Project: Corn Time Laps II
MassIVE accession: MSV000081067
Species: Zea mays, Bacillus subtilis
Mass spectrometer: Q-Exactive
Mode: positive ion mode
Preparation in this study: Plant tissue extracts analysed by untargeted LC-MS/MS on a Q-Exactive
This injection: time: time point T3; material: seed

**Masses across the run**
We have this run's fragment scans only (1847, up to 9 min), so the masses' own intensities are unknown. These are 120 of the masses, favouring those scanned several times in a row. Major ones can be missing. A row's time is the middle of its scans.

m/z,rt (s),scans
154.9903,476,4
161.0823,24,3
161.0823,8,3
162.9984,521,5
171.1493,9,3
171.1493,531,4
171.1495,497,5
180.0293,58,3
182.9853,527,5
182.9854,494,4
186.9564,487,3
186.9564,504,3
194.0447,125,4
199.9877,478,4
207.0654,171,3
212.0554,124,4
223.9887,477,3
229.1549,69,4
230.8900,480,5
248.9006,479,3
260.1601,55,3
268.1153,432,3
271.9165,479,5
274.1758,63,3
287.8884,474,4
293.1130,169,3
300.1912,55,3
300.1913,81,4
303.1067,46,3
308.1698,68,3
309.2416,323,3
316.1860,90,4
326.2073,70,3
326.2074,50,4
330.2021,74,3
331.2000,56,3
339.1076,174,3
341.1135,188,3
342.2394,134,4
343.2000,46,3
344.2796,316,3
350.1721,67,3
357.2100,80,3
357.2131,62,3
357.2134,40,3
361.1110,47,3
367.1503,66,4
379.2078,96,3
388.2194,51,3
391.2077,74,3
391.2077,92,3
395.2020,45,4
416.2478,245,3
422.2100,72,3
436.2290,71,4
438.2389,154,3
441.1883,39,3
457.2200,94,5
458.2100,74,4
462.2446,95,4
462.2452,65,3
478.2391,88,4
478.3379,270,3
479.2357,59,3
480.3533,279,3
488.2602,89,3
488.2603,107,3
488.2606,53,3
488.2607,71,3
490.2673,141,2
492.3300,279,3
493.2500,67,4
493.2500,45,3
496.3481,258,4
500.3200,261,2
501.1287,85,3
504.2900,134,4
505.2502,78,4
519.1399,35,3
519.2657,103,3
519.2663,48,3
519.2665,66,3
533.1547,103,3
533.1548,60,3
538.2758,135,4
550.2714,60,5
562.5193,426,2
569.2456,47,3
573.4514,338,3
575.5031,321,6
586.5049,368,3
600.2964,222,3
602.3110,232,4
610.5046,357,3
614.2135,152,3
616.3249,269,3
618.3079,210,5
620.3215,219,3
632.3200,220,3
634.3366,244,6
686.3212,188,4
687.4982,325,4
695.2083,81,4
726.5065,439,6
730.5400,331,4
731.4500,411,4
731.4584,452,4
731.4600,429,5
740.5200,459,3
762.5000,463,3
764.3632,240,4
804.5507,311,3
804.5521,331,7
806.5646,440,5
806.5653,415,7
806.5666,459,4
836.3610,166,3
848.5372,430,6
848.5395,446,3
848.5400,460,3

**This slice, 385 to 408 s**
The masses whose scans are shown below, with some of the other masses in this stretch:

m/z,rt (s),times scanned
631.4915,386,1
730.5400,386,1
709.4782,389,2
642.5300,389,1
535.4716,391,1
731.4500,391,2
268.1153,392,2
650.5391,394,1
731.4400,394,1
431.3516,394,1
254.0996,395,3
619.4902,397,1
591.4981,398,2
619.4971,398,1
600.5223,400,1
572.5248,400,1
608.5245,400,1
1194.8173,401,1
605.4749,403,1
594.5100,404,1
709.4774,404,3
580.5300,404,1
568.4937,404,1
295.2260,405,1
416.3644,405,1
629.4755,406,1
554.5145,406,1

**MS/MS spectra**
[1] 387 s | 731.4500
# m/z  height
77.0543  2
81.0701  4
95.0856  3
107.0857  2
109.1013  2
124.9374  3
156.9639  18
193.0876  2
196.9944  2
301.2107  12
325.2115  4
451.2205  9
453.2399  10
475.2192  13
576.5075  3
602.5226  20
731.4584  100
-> Small ions: 109.1013 C8H13+, 107.0857 C8H11+, 95.0856 C7H11+, 81.0701 C6H9+.

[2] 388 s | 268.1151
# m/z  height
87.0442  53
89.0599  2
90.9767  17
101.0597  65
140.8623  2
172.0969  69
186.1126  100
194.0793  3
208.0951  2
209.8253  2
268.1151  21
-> Likely formula C11H19NO5 ([M+Na]+, ion C11H19NNaO5+). This ion alone may not settle the call.
Peak assignments:
  268.1151 = C11H19NNaO5+ (precursor)
  186.1126 = C9H16NO3+ (C2H3NaO2 lost)
  172.0969 = C8H14NO3+ (C3H5NaO2 lost)
  101.0597 = C5H9O2+
  87.0442 = C4H7O2+

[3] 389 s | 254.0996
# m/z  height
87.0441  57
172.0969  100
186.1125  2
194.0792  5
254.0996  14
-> Tentatively 2-[acetyl(2-acetyloxyethyl)amino]ethyl acetate, CC(=O)OCCN(CCOC(C)=O)C(C)=O (C10H17NO5, [M+Na]+).
Peak assignments:
  254.0996 = C10H17NNaO5+ (precursor)
  194.0792 = C8H13NNaO3+ (C2H4O2 lost)
  172.0969 = C8H14NO3+ (C2H3NaO2 lost)
  87.0441 = C4H7O2+
Structure candidates for C10H17NO5 [M+Na]+, most likely first:
  0.65 2-[acetyl(2-acetyloxyethyl)amino]ethyl acetate, CC(=O)OCCN(CCOC(C)=O)C(C)=O
  0.35 none of these

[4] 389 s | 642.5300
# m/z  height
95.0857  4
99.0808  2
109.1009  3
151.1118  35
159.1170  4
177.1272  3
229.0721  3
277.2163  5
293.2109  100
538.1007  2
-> Ion formula probably C37H72NO7+.
Peak assignments:
  293.2109 = C18H29O3+
  277.2163 = C18H29O2+
  151.1118 = C10H15O+
  95.0857 = C7H11+

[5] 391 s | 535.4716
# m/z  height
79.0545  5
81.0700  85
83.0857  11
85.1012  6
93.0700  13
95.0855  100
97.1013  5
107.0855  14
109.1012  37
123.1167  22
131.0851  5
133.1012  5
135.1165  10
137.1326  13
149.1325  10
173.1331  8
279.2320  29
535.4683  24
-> Composition C34H63O4+; not identified further.
Peak assignments:
  535.4683 = C34H63O4+ (precursor)
  279.2320 = C18H31O2+
  173.1331 = C13H17+
  149.1325 = C11H17+
  137.1326 = C10H17+
  135.1165 = C10H15+
  133.1012 = C10H13+
  131.0851 = C10H11+
  123.1167 = C9H15+
  109.1012 = C8H13+
  107.0855 = C8H11+
  97.1013 = C7H13+
  95.0855 = C7H11+
  93.0700 = C7H9+
  85.1012 = C6H13+
  83.0857 = C6H11+
  81.0700 = C6H9+
  79.0545 = C6H7+

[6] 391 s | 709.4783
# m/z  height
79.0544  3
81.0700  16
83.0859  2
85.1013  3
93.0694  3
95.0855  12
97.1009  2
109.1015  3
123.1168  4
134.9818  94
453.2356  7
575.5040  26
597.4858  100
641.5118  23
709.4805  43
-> Likely formula C38H71O8P ([M+Na]+, ion C38H71NaO8P+).
Peak assignments:
  709.4805 = C38H71NaO8P+ (precursor)
  453.2356 = C22H39NaO6P+
  134.9818 = CH5NaO4P+
  95.0855 = C7H11+
  81.0700 = C6H9+

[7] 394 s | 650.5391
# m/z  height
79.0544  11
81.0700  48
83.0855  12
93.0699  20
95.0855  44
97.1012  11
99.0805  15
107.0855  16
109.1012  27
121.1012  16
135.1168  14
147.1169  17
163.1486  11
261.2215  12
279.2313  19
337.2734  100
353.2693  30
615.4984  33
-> Ion formula probably C39H72NO6+.
Peak assignments:
  615.4984 = C39H67O5+ (H2O + NH3 lost)
  353.2693 = C21H37O4+
  337.2734 = C21H37O3+
  279.2313 = C18H31O2+
  261.2215 = C18H29O+
  163.1486 = C12H19+
  147.1169 = C11H15+
  135.1168 = C10H15+
  121.1012 = C9H13+
  109.1012 = C8H13+
  107.0855 = C8H11+
  99.0805 = C6H11O+
  97.1012 = C7H13+
  95.0855 = C7H11+
  93.0699 = C7H9+
  83.0855 = C6H11+
  81.0700 = C6H9+
  79.0544 = C6H7+

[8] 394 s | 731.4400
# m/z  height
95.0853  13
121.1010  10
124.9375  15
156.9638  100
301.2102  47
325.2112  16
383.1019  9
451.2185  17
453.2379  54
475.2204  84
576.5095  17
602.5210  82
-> Small ions: 121.1010 C9H13+, 95.0853 C7H11+.

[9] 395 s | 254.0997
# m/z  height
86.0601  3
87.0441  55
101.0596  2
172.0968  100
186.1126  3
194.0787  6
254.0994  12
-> Tentatively 2-[acetyl(2-acetyloxyethyl)amino]ethyl acetate, CC(=O)OCCN(CCOC(C)=O)C(C)=O (C10H17NO5, [M+Na]+).
Peak assignments:
  254.0994 = C10H17NNaO5+ (precursor)
  194.0787 = C8H13NNaO3+ (C2H4O2 lost)
  172.0968 = C8H14NO3+ (C2H3NaO2 lost)
  87.0441 = C4H7O2+
Structure candidates for C10H17NO5 [M+Na]+, most likely first:
  0.65 2-[acetyl(2-acetyloxyethyl)amino]ethyl acetate, CC(=O)OCCN(CCOC(C)=O)C(C)=O
  0.35 none of these

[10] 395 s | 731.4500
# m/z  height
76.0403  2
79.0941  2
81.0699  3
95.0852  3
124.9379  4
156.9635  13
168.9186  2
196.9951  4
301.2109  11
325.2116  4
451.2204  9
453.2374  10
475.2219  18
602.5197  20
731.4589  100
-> Small ions: 95.0852 C7H11+, 81.0699 C6H9+.

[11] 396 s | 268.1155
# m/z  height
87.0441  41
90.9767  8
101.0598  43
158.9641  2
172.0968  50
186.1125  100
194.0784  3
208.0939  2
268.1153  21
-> Likely formula C11H19NO5 ([M+Na]+, ion C11H19NNaO5+). This ion alone may not settle the call.
Peak assignments:
  268.1153 = C11H19NNaO5+ (precursor)
  186.1125 = C9H16NO3+ (C2H3NaO2 lost)
  172.0968 = C8H14NO3+ (C3H5NaO2 lost)
  101.0598 = C5H9O2+
  87.0441 = C4H7O2+

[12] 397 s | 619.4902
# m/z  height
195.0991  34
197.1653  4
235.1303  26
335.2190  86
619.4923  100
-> Formula candidates: C36H68NaO6+ 0.13.

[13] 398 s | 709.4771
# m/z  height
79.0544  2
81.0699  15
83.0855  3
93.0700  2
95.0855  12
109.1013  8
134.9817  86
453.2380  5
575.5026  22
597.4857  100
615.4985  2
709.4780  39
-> Likely formula C38H71O8P ([M+Na]+, ion C38H71NaO8P+).
Peak assignments:
  709.4780 = C38H71NaO8P+ (precursor)
  453.2380 = C22H39NaO6P+
  134.9817 = CH5NaO4P+
  109.1013 = C8H13+
  95.0855 = C7H11+
  81.0699 = C6H9+

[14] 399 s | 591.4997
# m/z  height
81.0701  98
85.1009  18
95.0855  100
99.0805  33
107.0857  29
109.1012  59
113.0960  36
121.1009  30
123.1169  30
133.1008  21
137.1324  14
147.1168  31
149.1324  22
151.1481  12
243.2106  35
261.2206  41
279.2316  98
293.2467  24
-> Ion formula probably C37H67O5+.
Peak assignments:
  293.2467 = C19H33O2+
  279.2316 = C18H31O2+
  261.2206 = C18H29O+
  243.2106 = C18H27+
  151.1481 = C11H19+
  149.1324 = C11H17+
  147.1168 = C11H15+
  137.1324 = C10H17+
  133.1008 = C10H13+
  123.1169 = C9H15+
  121.1009 = C9H13+
  113.0960 = C7H13O+
  109.1012 = C8H13+
  107.0857 = C8H11+
  99.0805 = C6H11O+
  95.0855 = C7H11+
  85.1009 = C6H13+
  81.0701 = C6H9+

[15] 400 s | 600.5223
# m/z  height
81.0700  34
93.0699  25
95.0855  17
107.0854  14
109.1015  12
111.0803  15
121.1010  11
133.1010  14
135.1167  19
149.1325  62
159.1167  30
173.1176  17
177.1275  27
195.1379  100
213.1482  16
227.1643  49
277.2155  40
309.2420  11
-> Ion formula probably C35H70NO6+.
Peak assignments:
  309.2420 = C19H33O3+
  277.2155 = C18H29O2+
  227.1643 = C13H23O3+
  213.1482 = C12H21O3+
  195.1379 = C12H19O2+
  177.1275 = C12H17O+
  173.1176 = C9H17O3+
  159.1167 = C12H15+
  149.1325 = C11H17+
  135.1167 = C10H15+
  133.1010 = C10H13+
  121.1010 = C9H13+
  111.0803 = C7H11O+
  109.1015 = C8H13+
  107.0854 = C8H11+
  95.0855 = C7H11+
  93.0699 = C7H9+
  81.0700 = C6H9+

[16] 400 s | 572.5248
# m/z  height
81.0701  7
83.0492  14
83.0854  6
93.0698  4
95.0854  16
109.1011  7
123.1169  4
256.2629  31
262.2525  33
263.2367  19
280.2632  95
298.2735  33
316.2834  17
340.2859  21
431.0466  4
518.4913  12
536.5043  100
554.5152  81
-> Tentatively the lipid Cer 34:0;O4 (C34H69NO5, [M+H]+).
Peak assignments:
  554.5152 = C34H68NO4+ (H2O lost)
  536.5043 = C34H66NO3+ (2 H2O lost)
  518.4913 = C34H64NO2+ (3 H2O lost)
  316.2834 = C18H38NO3+
  298.2735 = C18H36NO2+
  280.2632 = C18H34NO+
  263.2367 = C18H31O+
  262.2525 = C18H32N+
  256.2629 = C16H34NO+
  123.1169 = C9H15+
  109.1011 = C8H13+
  95.0854 = C7H11+
  93.0698 = C7H9+
  83.0854 = C6H11+
  83.0492 = C5H7O+
  81.0701 = C6H9+

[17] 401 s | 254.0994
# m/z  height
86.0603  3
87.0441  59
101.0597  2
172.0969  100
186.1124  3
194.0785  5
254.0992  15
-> Tentatively 2-[acetyl(2-acetyloxyethyl)amino]ethyl acetate, CC(=O)OCCN(CCOC(C)=O)C(C)=O (C10H17NO5, [M+Na]+). Class: Carboxylic acids and derivatives.
Peak assignments:
  254.0992 = C10H17NNaO5+ (precursor)
  194.0785 = C8H13NNaO3+ (C2H4O2 lost)
  172.0969 = C8H14NO3+ (C2H3NaO2 lost)
  87.0441 = C4H7O2+
Structure candidates for C10H17NO5 [M+Na]+, most likely first:
  0.65 2-[acetyl(2-acetyloxyethyl)amino]ethyl acetate, CC(=O)OCCN(CCOC(C)=O)C(C)=O
  0.35 none of these

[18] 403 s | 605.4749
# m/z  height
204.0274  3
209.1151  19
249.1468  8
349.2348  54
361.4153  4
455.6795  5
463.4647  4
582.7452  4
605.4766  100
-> Ion formula probably C35H66NaO6+.
Peak assignments:
  605.4766 = C35H66NaO6+ (precursor)
  349.2348 = C19H34NaO4+
  249.1468 = C13H22NaO3+
  209.1151 = C10H18NaO3+

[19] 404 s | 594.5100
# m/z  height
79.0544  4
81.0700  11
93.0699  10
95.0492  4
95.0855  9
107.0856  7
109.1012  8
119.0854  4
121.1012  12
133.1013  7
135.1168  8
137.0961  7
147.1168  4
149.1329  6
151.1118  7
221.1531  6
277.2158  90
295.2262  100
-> Likely formula C36H64O5 ([M+NH4]+, ion C36H68NO5+).
Peak assignments:
  295.2262 = C18H31O3+
  277.2158 = C18H29O2+
  221.1531 = C14H21O2+
  151.1118 = C10H15O+
  149.1329 = C11H17+
  147.1168 = C11H15+
  137.0961 = C9H13O+
  135.1168 = C10H15+
  133.1013 = C10H13+
  121.1012 = C9H13+
  119.0854 = C9H11+
  109.1012 = C8H13+
  107.0856 = C8H11+
  95.0855 = C7H11+
  95.0492 = C6H7O+
  93.0699 = C7H9+
  81.0700 = C6H9+
  79.0544 = C6H7+

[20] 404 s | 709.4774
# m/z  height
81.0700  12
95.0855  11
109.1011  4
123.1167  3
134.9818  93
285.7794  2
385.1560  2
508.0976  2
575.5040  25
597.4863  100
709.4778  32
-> Likely formula C38H71O8P ([M+Na]+, ion C38H71NaO8P+).
Peak assignments:
  709.4778 = C38H71NaO8P+ (precursor)
  134.9818 = CH5NaO4P+
  95.0855 = C7H11+
  81.0700 = C6H9+

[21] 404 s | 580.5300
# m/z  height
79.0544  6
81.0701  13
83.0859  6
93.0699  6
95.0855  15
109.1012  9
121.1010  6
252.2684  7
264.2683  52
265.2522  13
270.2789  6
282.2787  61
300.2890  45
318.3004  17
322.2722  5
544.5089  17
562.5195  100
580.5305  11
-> Tentatively the lipid Cer 36:2;O3 (C36H69NO4, [M+H]+).
Peak assignments:
  580.5305 = C36H70NO4+ (precursor)
  562.5195 = C36H68NO3+ (H2O lost)
  544.5089 = C36H66NO2+ (2 H2O lost)
  318.3004 = C18H40NO3+
  300.2890 = C18H38NO2+
  282.2787 = C18H36NO+
  270.2789 = C17H36NO+
  265.2522 = C18H33O+
  264.2683 = C18H34N+
  252.2684 = C17H34N+
  121.1010 = C9H13+
  109.1012 = C8H13+
  95.0855 = C7H11+
  93.0699 = C7H9+
  83.0859 = C6H11+
  81.0701 = C6H9+
  79.0544 = C6H7+

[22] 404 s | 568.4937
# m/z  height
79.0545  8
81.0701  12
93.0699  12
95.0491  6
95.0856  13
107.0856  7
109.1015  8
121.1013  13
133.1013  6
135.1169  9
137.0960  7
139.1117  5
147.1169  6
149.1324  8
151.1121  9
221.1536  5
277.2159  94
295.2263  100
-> Likely formula C34H62O5 ([M+NH4]+, ion C34H66NO5+).
Peak assignments:
  295.2263 = C18H31O3+
  277.2159 = C18H29O2+
  221.1536 = C14H21O2+
  151.1121 = C10H15O+
  149.1324 = C11H17+
  147.1169 = C11H15+
  139.1117 = C9H15O+
  137.0960 = C9H13O+
  135.1169 = C10H15+
  133.1013 = C10H13+
  121.1013 = C9H13+
  109.1015 = C8H13+
  107.0856 = C8H11+
  95.0856 = C7H11+
  95.0491 = C6H7O+
  93.0699 = C7H9+
  81.0701 = C6H9+
  79.0545 = C6H7+

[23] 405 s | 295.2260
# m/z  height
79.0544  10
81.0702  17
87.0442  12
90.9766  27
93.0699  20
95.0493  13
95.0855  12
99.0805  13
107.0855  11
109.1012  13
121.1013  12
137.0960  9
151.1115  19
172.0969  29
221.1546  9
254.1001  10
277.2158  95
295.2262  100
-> Likely formula C18H30O3 ([M+H]+, ion C18H31O3+).
Peak assignments:
  295.2262 = C18H31O3+ (precursor)
  277.2158 = C18H29O2+ (H2O lost)
  221.1546 = C14H21O2+ (C4H10O lost)
  151.1115 = C10H15O+
  137.0960 = C9H13O+
  121.1013 = C9H13+
  109.1012 = C8H13+
  107.0855 = C8H11+
  99.0805 = C6H11O+
  95.0855 = C7H11+
  95.0493 = C6H7O+
  93.0699 = C7H9+
  87.0442 = C4H7O2+
  81.0702 = C6H9+
  79.0544 = C6H7+

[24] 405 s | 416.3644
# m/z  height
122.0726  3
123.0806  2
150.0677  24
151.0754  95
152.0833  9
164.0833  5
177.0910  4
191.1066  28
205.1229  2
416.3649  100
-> Formula candidates: C24H51NO2P+ 0.12.

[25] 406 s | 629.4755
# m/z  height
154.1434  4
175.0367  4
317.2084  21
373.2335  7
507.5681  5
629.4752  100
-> Ion formula probably C37H66NaO6+.
Peak assignments:
  629.4752 = C37H66NaO6+ (precursor)
  373.2335 = C21H34NaO4+
  317.2084 = C18H30NaO3+
  175.0367 = C8H8NaO3+

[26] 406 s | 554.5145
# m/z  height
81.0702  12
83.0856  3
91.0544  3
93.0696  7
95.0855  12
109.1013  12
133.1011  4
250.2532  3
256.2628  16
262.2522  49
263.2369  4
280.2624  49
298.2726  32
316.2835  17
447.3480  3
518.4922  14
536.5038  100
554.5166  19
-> Tentatively the lipid Cer 34:1;O3 (C34H67NO4, [M+H]+).
Peak assignments:
  554.5166 = C34H68NO4+ (precursor)
  536.5038 = C34H66NO3+ (H2O lost)
  518.4922 = C34H64NO2+ (2 H2O lost)
  316.2835 = C18H38NO3+
  298.2726 = C18H36NO2+
  280.2624 = C18H34NO+
  262.2522 = C18H32N+
  256.2628 = C16H34NO+
  109.1013 = C8H13+
  95.0855 = C7H11+
  93.0696 = C7H9+
  81.0702 = C6H9+

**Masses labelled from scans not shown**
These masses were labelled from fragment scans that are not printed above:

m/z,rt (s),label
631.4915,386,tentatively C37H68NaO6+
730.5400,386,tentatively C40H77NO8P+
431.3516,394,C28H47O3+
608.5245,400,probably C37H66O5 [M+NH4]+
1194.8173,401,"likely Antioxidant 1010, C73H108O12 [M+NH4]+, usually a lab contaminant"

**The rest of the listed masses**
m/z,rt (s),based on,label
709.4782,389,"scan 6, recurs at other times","probably C38H71O8P [M+Na]+ (perhaps background, or a peak's tail)"
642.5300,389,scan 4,tentatively C37H72NO7+
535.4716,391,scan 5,C34H63O4+
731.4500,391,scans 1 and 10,unlabelled
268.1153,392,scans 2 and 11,probably C11H19NO5 [M+Na]+
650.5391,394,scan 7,tentatively C39H72NO6+
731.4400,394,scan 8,unlabelled
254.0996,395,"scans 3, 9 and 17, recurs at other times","tentatively 2-[acetyl(2-acetyloxyethyl)amino]ethyl acetate, C10H17NO5 [M+Na]+, usually a lab contaminant (perhaps background, or a peak's tail)"
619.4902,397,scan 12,unlabelled
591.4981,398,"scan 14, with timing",probably [M+H]+ of the molecule that gives 608.5245 (C37H66O5)
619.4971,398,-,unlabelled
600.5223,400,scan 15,tentatively C35H70NO6+
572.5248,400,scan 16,"tentatively Cer 34:0;O4, C34H69NO5 [M+H]+"
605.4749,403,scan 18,tentatively C35H66NaO6+
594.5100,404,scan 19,probably C36H64O5 [M+NH4]+
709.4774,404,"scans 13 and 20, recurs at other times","probably C38H71O8P [M+Na]+ (perhaps background, or a peak's tail)"
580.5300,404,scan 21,"tentatively Cer 36:2;O3, C36H69NO4 [M+H]+"
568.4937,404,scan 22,probably C34H62O5 [M+NH4]+
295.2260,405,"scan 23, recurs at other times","probably C18H30O3 [M+H]+ (perhaps background, or a peak's tail)"
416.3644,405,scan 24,unlabelled
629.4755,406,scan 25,tentatively C37H66NaO6+
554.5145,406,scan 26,"tentatively Cer 34:1;O3, C34H67NO4 [M+H]+"

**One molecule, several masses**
- At 400 s, 2 masses probably come from one molecule, C37H66O5: 608.5245 [M+NH4]+ and 591.4981 [M+H]+.